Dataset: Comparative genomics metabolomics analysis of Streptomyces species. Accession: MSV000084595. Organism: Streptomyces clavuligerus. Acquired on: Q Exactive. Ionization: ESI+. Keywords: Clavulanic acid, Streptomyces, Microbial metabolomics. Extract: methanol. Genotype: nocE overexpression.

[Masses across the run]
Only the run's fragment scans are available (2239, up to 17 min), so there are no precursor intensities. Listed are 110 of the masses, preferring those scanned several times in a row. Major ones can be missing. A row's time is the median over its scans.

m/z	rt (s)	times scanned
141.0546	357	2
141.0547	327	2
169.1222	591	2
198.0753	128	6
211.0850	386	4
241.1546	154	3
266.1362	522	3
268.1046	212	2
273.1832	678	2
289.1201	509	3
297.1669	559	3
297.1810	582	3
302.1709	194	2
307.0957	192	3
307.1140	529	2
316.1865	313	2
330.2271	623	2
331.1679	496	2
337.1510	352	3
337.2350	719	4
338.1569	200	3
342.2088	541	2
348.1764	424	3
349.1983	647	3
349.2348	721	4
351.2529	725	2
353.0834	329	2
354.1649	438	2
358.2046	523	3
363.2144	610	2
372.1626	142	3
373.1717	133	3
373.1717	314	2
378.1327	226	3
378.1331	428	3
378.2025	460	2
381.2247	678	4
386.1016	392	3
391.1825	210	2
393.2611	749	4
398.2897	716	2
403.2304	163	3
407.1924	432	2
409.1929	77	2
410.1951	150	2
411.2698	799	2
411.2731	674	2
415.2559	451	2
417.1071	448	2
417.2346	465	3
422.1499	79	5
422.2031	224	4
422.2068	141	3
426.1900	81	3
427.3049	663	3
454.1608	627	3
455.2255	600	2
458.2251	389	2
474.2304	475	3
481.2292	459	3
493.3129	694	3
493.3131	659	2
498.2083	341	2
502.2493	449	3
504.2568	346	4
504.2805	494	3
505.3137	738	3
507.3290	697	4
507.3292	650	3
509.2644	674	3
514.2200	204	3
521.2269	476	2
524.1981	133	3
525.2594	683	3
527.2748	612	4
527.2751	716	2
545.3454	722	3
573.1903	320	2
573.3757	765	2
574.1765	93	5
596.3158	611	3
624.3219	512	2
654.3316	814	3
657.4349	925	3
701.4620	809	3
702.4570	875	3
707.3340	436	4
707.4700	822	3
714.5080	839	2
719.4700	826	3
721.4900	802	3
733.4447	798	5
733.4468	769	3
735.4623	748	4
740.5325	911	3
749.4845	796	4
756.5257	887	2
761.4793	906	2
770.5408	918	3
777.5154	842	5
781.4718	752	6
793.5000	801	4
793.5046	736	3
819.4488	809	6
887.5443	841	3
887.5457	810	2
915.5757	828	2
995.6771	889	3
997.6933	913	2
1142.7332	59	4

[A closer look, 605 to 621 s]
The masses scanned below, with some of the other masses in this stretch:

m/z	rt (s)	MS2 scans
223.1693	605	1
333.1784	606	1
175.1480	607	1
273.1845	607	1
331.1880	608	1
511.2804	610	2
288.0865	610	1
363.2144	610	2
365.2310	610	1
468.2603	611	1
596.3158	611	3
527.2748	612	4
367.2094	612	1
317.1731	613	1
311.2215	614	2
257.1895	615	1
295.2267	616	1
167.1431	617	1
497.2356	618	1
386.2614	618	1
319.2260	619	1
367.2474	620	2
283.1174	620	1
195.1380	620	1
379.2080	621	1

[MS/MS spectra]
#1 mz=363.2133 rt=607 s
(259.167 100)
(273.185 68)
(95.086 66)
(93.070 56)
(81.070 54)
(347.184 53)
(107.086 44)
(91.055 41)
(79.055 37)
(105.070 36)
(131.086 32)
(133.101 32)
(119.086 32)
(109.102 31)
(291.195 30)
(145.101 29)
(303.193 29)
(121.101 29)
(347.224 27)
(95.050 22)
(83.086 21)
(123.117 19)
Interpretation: Precursor loses C2H4O2 to 303.193. Small ions: 145.101 C11H13+, 133.101 C10H13+, 131.086 C10H11+, 123.117 C9H15+, 121.101 C9H13+, 119.086 C9H11+, 109.102 C8H13+, 107.086 C8H11+, 105.070 C8H9+, 95.086 C7H11+, 95.050 C6H7O+, 93.070 C7H9+, 91.055 C7H7+, 83.086 C6H11+, 81.070 C6H9+, 79.055 C6H7+. Possible markers: 91.055 (benzyl or tropylium). No confident formula. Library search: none. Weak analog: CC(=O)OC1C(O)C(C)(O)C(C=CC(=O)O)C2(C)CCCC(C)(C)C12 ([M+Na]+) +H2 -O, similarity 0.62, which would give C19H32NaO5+.

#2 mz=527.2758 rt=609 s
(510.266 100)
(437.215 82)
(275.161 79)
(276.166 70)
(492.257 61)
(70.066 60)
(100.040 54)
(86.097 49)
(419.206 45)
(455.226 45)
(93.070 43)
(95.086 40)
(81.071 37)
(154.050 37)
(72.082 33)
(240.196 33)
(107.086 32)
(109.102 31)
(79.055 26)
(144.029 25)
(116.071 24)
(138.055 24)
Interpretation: Ion C29H39N2O7+, likely [M+H]+ of C29H38N2O7; structure open. A better scan would help confirm this.
Peak formulas, by exact mass:
  70.066: C4H8N+
  72.082: C4H10N+
  79.055: C6H7+
  81.071: C6H9+
  86.097: C5H12N+
  93.070: C7H9+
  95.086: C7H11+
  100.040: C4H6NO2+
  107.086: C8H11+
  109.102: C8H13+
  116.071: C5H10NO2+
  138.055: C7H8NO2+
  144.029: C5H6NO4+
  154.050: C7H8NO3+
  240.196: C14H26NO2+
  275.161: C12H23N2O5+
  419.206: C23H31O7+

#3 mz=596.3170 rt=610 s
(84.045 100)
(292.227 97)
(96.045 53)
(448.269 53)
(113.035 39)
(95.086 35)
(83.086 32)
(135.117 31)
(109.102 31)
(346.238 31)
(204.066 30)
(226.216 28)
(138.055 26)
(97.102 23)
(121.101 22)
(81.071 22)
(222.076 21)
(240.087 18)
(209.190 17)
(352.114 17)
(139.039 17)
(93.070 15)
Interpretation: Small ions: 139.039 C7H7O3+, 138.055 C7H8NO2+, 135.117 C10H15+, 121.101 C9H13+, 113.035 C4H5N2O2+, 109.102 C8H13+, 97.102 C7H13+, 96.045 C5H6NO+, 95.086 C7H11+, 93.070 C7H9+, 84.045 C4H6NO+, 83.086 C6H11+. Possible markers: 84.045 (glutamate or glutamine fragment). Ranked ion formulas (unconfirmed): C29H46N3O10+, score 0.34. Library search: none.

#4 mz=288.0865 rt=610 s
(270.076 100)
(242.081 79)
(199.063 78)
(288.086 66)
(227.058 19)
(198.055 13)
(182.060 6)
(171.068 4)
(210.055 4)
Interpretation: Ion C15H14NO5+, likely [M+H]+ of C15H13NO5; structure open.
Peak formulas, by exact mass:
  182.060: C12H8NO+
  198.055: C12H8NO2+
  199.063: C12H9NO2+•
  210.055: C13H8NO2+
  227.058: C13H9NO3+•
  242.081: C14H12NO3+
  270.076: C15H12NO4+
  288.086: precursor

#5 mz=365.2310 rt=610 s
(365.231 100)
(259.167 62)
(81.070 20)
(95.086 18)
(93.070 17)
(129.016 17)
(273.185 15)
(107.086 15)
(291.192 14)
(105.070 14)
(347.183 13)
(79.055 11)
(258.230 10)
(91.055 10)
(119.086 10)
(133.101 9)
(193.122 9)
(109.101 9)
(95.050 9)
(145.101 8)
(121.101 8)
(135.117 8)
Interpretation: Ion formula probably C21H33O5+. A better scan would help confirm this.
Peak formulas, by exact mass:
  79.055: C6H7+
  81.070: C6H9+
  91.055: C7H7+
  93.070: C7H9+
  95.050: C6H7O+
  95.086: C7H11+
  105.070: C8H9+
  107.086: C8H11+
  109.101: C8H13+
  119.086: C9H11+
  121.101: C9H13+
  133.101: C10H13+
  135.117: C10H15+
  145.101: C11H13+
  193.122: C12H17O2+
  273.185: C18H25O2+
  365.231: precursor

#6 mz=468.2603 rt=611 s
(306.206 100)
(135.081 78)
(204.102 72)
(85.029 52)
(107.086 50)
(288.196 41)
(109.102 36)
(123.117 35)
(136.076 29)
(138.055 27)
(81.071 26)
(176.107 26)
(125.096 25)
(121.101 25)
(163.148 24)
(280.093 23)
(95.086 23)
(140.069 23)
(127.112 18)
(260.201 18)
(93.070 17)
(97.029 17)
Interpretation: Small ions: 163.148 C12H19+, 138.055 C7H8NO2+, 136.076 C8H10NO+, 135.081 C9H11O+, 127.112 C8H15O+, 125.096 C8H13O+, 123.117 C9H15+, 121.101 C9H13+, 109.102 C8H13+, 107.086 C8H11+, 97.029 C5H5O2+, 95.086 C7H11+, 93.070 C7H9+, 85.029 C4H5O2+. Possible markers: 136.076 (tyrosine immonium). Ranked ion formulas (unconfirmed): C24H38NO8+, score 0.20. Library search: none.

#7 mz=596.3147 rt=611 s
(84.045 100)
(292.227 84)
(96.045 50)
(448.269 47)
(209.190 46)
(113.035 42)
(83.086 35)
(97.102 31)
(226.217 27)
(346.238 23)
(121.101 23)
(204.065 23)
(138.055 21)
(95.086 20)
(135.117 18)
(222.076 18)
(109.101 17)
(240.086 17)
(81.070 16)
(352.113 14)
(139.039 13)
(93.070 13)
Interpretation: Small ions: 139.039 C7H7O3+, 138.055 C7H8NO2+, 135.117 C10H15+, 121.101 C9H13+, 113.035 C4H5N2O2+, 109.101 C8H13+, 97.102 C7H13+, 96.045 C5H6NO+, 95.086 C7H11+, 93.070 C7H9+, 84.045 C4H6NO+, 81.070 C6H9+. Possible markers: 84.045 (glutamate or glutamine fragment). Ranked ion formulas (unconfirmed): C33H46N3O5S+, score 0.12. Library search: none.

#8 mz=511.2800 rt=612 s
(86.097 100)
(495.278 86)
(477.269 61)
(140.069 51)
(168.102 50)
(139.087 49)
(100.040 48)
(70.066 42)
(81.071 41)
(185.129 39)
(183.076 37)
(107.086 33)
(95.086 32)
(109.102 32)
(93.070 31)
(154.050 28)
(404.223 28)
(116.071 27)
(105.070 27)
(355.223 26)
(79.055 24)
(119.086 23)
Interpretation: Ion C29H39N2O6+, likely [M+H]+ of C29H38N2O6; structure open. A better scan would help confirm this.
Possible structures for C29H38N2O6 [M+H]+ (probability):
  Maltophilin, CCC1CC2CC3C4CC=CC(=O)NCCC(O)C5NC(=O)C(=C(O)C=CC4CC(=O)C3C2C1C)C5=O (15%)
  10-epi-FI-2, CCC1CC2CC3C4CC=CC(=O)NCCCC5NC(=O)C(=C(O)C=CC4CC(=O)C3C2(O)C1C)C5=O (3%)
  not listed (82%)
Peak formulas, by exact mass:
  70.066: C4H8N+
  79.055: C6H7+
  81.071: C6H9+
  86.097: C5H12N+
  93.070: C7H9+
  95.086: C7H11+
  100.040: C4H6NO2+
  105.070: C8H9+
  107.086: C8H11+
  109.102: C8H13+
  116.071: C5H10NO2+
  119.086: C9H11+
  139.087: C7H11N2O+
  154.050: C7H8NO3+
  168.102: C9H14NO2+
  183.076: C8H11N2O3+
  185.129: C9H17N2O2+
  355.223: C18H31N2O5+
  404.223: C26H30NO3+

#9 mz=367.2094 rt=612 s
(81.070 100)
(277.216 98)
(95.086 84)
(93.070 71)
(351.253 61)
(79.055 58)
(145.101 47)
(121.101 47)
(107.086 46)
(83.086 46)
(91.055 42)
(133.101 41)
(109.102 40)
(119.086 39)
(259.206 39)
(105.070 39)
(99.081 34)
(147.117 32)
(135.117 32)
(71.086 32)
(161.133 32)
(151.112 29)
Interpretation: Small ions: 161.133 C12H17+, 151.112 C10H15O+, 147.117 C11H15+, 145.101 C11H13+, 135.117 C10H15+, 133.101 C10H13+, 121.101 C9H13+, 119.086 C9H11+, 109.102 C8H13+, 107.086 C8H11+, 105.070 C8H9+, 99.081 C6H11O+, 95.086 C7H11+, 93.070 C7H9+, 91.055 C7H7+, 83.086 C6H11+, 81.070 C6H9+. Possible markers: 91.055 (benzyl or tropylium). No confident formula. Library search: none.

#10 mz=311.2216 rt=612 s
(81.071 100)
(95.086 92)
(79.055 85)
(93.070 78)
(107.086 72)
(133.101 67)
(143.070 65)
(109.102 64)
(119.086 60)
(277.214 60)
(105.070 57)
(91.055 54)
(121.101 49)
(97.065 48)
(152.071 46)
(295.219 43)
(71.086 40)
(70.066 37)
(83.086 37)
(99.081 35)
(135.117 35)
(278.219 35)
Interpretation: Small ions: 143.070 C7H11O3+, 135.117 C10H15+, 133.101 C10H13+, 121.101 C9H13+, 119.086 C9H11+, 109.102 C8H13+, 107.086 C8H11+, 105.070 C8H9+, 99.081 C6H11O+, 97.065 C6H9O+, 95.086 C7H11+, 93.070 C7H9+, 91.055 C7H7+, 83.086 C6H11+, 81.071 C6H9+. Possible markers: 91.055 (benzyl or tropylium). No confident formula. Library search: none.

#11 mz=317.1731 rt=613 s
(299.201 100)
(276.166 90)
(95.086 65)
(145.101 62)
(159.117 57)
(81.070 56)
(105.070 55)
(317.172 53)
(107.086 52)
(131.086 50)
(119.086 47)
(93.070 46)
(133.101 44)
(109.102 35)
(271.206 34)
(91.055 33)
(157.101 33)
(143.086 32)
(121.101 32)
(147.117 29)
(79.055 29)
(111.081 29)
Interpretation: Small ions: 159.117 C12H15+, 157.101 C12H13+, 147.117 C11H15+, 145.101 C11H13+, 143.086 C11H11+, 133.101 C10H13+, 131.086 C10H11+, 121.101 C9H13+, 119.086 C9H11+, 111.081 C7H11O+, 109.102 C8H13+, 107.086 C8H11+, 105.070 C8H9+, 95.086 C7H11+, 93.070 C7H9+, 91.055 C7H7+, 81.070 C6H9+, 79.055 C6H7+. Possible markers: 91.055 (benzyl or tropylium). No confident formula. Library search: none.

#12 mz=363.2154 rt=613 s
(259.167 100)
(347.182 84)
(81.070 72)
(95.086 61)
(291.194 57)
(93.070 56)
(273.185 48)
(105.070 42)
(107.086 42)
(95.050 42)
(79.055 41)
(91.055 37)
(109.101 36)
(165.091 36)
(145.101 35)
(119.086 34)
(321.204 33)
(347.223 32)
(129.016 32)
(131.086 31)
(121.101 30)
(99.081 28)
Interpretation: Precursor loses C2H2O to 321.204. Small ions: 145.101 C11H13+, 131.086 C10H11+, 121.101 C9H13+, 119.086 C9H11+, 109.101 C8H13+, 107.086 C8H11+, 105.070 C8H9+, 99.081 C6H11O+, 95.086 C7H11+, 95.050 C6H7O+, 93.070 C7H9+, 91.055 C7H7+, 81.070 C6H9+. Possible markers: 91.055 (benzyl or tropylium). No confident formula. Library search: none.

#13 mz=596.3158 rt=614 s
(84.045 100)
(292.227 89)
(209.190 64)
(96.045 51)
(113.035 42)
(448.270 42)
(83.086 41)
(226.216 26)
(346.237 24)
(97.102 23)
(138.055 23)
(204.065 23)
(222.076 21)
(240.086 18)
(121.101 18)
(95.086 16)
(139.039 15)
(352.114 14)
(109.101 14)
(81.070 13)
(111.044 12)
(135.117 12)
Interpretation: Small ions: 139.039 C7H7O3+, 138.055 C7H8NO2+, 135.117 C10H15+, 121.101 C9H13+, 113.035 C4H5N2O2+, 111.044 C6H7O2+, 109.101 C8H13+, 97.102 C7H13+, 96.045 C5H6NO+, 95.086 C7H11+, 84.045 C4H6NO+, 83.086 C6H11+, 81.070 C6H9+. Possible markers: 84.045 (glutamate or glutamine fragment). No confident formula. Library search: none.

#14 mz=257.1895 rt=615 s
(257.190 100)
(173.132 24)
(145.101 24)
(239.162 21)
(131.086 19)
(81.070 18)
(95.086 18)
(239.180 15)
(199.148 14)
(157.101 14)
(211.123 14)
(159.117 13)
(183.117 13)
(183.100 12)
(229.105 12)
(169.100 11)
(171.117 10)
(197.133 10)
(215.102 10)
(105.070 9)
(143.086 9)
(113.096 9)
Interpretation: Composition C18H25O+; not identified further.
Peak formulas, by exact mass:
  81.070: C6H9+
  95.086: C7H11+
  105.070: C8H9+
  113.096: C7H13O+
  131.086: C10H11+
  143.086: C11H11+
  145.101: C11H13+
  157.101: C12H13+
  159.117: C12H15+
  169.100: C13H13+
  171.117: C13H15+
  173.132: C13H17+
  183.117: C14H15+
  197.133: C15H17+
  199.148: C15H19+
  239.180: C18H23+
  257.190: precursor

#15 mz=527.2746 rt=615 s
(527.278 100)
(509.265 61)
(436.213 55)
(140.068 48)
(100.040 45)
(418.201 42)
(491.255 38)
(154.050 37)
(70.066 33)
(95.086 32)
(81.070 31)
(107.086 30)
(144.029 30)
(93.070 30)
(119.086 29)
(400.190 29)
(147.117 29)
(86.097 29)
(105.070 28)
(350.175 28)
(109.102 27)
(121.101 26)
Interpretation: Ion C29H39N2O7+, likely [M+H]+ of C29H38N2O7; structure open.
Possible structures for C29H38N2O7 [M+H]+ (probability):
  10-epi-hydroxymaltophilin, CCC1CC2CC3C4CC=CC(=O)NCCC(O)C5NC(=O)C(=C(O)C=CC4CC(=O)C3C2(O)C1C)C5=O (10%)
  not listed (90%)
Peak formulas, by exact mass:
  70.066: C4H8N+
  81.070: C6H9+
  86.097: C5H12N+
  93.070: C7H9+
  95.086: C7H11+
  100.040: C4H6NO2+
  105.070: C8H9+
  107.086: C8H11+
  109.102: C8H13+
  119.086: C9H11+
  121.101: C9H13+
  144.029: C5H6NO4+
  147.117: C11H15+
  154.050: C7H8NO3+
  350.175: C22H24NO3+
  400.190: C26H26NO3+
  418.201: C26H28NO4+
  436.213: C26H30NO5+
  491.255: C29H35N2O5+
  509.265: C29H37N2O6+
  527.278: precursor

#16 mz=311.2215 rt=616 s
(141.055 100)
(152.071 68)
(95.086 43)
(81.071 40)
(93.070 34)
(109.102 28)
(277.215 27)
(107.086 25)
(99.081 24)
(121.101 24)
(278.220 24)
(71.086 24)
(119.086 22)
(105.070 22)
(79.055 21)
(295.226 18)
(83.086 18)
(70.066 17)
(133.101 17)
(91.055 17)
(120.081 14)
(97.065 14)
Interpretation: Small ions: 141.055 C7H9O3+, 133.101 C10H13+, 121.101 C9H13+, 120.081 C8H10N+, 119.086 C9H11+, 109.102 C8H13+, 107.086 C8H11+, 105.070 C8H9+, 99.081 C6H11O+, 97.065 C6H9O+, 95.086 C7H11+, 93.070 C7H9+, 91.055 C7H7+, 83.086 C6H11+. Possible markers: 91.055 (benzyl or tropylium). No confident formula. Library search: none.

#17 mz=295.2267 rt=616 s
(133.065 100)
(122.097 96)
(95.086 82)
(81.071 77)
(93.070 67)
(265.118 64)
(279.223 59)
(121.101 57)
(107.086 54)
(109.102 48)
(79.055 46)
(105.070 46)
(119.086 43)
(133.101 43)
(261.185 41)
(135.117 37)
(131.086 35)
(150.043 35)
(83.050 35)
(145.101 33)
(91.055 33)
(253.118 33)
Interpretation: Small ions: 135.117 C10H15+, 133.101 C10H13+, 121.101 C9H13+, 119.086 C9H11+, 109.102 C8H13+, 107.086 C8H11+, 105.070 C8H9+, 95.086 C7H11+, 93.070 C7H9+, 91.055 C7H7+. Possible markers: 91.055 (benzyl or tropylium). No confident formula. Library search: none.

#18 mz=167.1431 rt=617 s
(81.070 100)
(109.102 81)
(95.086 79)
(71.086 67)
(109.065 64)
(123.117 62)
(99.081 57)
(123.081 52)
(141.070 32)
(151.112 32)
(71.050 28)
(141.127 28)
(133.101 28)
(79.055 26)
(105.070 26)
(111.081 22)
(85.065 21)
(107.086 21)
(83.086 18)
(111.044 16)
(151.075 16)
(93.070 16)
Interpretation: Precursor loses C4H8 to 111.081, C5H8 to 99.081. Small ions: 151.112 C10H15O+, 141.127 C9H17O+, 123.117 C9H15+, 123.081 C8H11O+, 111.081 C7H11O+, 109.102 C8H13+, 109.065 C7H9O+, 107.086 C8H11+, 99.081 C6H11O+, 95.086 C7H11+, 93.070 C7H9+, 85.065 C5H9O+, 83.086 C6H11+, 81.070 C6H9+. No confident formula. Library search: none.

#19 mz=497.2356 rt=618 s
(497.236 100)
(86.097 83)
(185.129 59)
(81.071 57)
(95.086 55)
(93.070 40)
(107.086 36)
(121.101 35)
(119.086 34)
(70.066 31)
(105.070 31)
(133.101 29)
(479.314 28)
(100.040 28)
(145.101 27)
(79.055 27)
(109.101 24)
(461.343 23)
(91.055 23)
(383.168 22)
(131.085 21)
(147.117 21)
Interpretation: Small ions: 147.117 C11H15+, 145.101 C11H13+, 133.101 C10H13+, 131.085 C10H11+, 121.101 C9H13+, 119.086 C9H11+, 109.101 C8H13+, 107.086 C8H11+, 105.070 C8H9+, 100.040 C4H6NO2+, 95.086 C7H11+, 93.070 C7H9+, 91.055 C7H7+, 86.097 C5H12N+, 79.055 C6H7+. Possible markers: 91.055 (benzyl or tropylium), 86.097 (leucine or isoleucine immonium). No confident formula. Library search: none.

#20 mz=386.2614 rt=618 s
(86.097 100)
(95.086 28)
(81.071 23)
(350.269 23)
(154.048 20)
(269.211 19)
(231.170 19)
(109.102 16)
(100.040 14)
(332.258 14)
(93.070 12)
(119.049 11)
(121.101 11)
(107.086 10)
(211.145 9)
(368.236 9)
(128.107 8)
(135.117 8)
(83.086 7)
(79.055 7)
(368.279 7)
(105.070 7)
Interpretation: Small ions: 135.117 C10H15+, 128.107 C7H14NO+, 121.101 C9H13+, 109.102 C8H13+, 107.086 C8H11+, 105.070 C8H9+, 100.040 C4H6NO2+, 95.086 C7H11+, 93.070 C7H9+, 86.097 C5H12N+, 83.086 C6H11+, 81.071 C6H9+. Possible markers: 86.097 (leucine or isoleucine immonium). No confident formula. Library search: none.

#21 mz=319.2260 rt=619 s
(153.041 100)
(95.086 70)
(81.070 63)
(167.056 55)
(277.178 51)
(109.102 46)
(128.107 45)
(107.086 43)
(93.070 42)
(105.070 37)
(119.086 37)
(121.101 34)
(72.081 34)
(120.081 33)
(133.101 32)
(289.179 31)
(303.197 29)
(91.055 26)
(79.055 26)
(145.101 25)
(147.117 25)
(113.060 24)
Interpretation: Small ions: 147.117 C11H15+, 145.101 C11H13+, 133.101 C10H13+, 128.107 C7H14NO+, 121.101 C9H13+, 119.086 C9H11+, 113.060 C6H9O2+, 109.102 C8H13+, 107.086 C8H11+, 105.070 C8H9+, 95.086 C7H11+, 93.070 C7H9+, 91.055 C7H7+, 81.070 C6H9+. Possible markers: 91.055 (benzyl or tropylium). No confident formula. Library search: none.

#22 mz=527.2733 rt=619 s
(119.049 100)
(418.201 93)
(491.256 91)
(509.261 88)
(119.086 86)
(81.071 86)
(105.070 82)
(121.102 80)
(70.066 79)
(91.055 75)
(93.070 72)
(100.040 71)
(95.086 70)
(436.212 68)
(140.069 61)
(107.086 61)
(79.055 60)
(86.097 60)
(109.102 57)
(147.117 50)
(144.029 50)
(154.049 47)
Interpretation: Ion C29H39N2O7+, likely [M+H]+ of C29H38N2O7; structure open.
Peak formulas, by exact mass:
  70.066: C4H8N+
  79.055: C6H7+
  81.071: C6H9+
  86.097: C5H12N+
  91.055: C7H7+
  93.070: C7H9+
  95.086: C7H11+
  100.040: C4H6NO2+
  105.070: C8H9+
  107.086: C8H11+
  109.102: C8H13+
  119.049: C8H7O+
  119.086: C9H11+
  121.102: C9H13+
  144.029: C5H6NO4+
  147.117: C11H15+
  154.049: C7H8NO3+
  418.201: C26H28NO4+
  436.212: C26H30NO5+
  491.256: C29H35N2O5+

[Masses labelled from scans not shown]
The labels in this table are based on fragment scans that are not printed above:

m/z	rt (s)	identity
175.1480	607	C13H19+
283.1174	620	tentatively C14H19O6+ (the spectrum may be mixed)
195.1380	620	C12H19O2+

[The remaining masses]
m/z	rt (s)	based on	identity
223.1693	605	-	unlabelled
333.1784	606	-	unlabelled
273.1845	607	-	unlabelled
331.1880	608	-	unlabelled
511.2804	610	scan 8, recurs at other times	probably C29H38N2O6 [M+H]+ (perhaps background, or a peak's tail)
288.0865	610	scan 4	probably C15H13NO5 [M+H]+
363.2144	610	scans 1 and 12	unlabelled
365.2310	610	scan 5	tentatively C21H33O5+
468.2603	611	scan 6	unlabelled
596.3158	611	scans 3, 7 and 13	unlabelled
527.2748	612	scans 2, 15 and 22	probably C29H38N2O7 [M+H]+
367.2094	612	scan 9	unlabelled
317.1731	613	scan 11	unlabelled
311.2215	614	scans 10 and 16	unlabelled
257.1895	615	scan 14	C18H25O+
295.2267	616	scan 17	unlabelled
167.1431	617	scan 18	unlabelled
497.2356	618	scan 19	unlabelled
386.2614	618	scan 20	unlabelled
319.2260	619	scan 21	unlabelled
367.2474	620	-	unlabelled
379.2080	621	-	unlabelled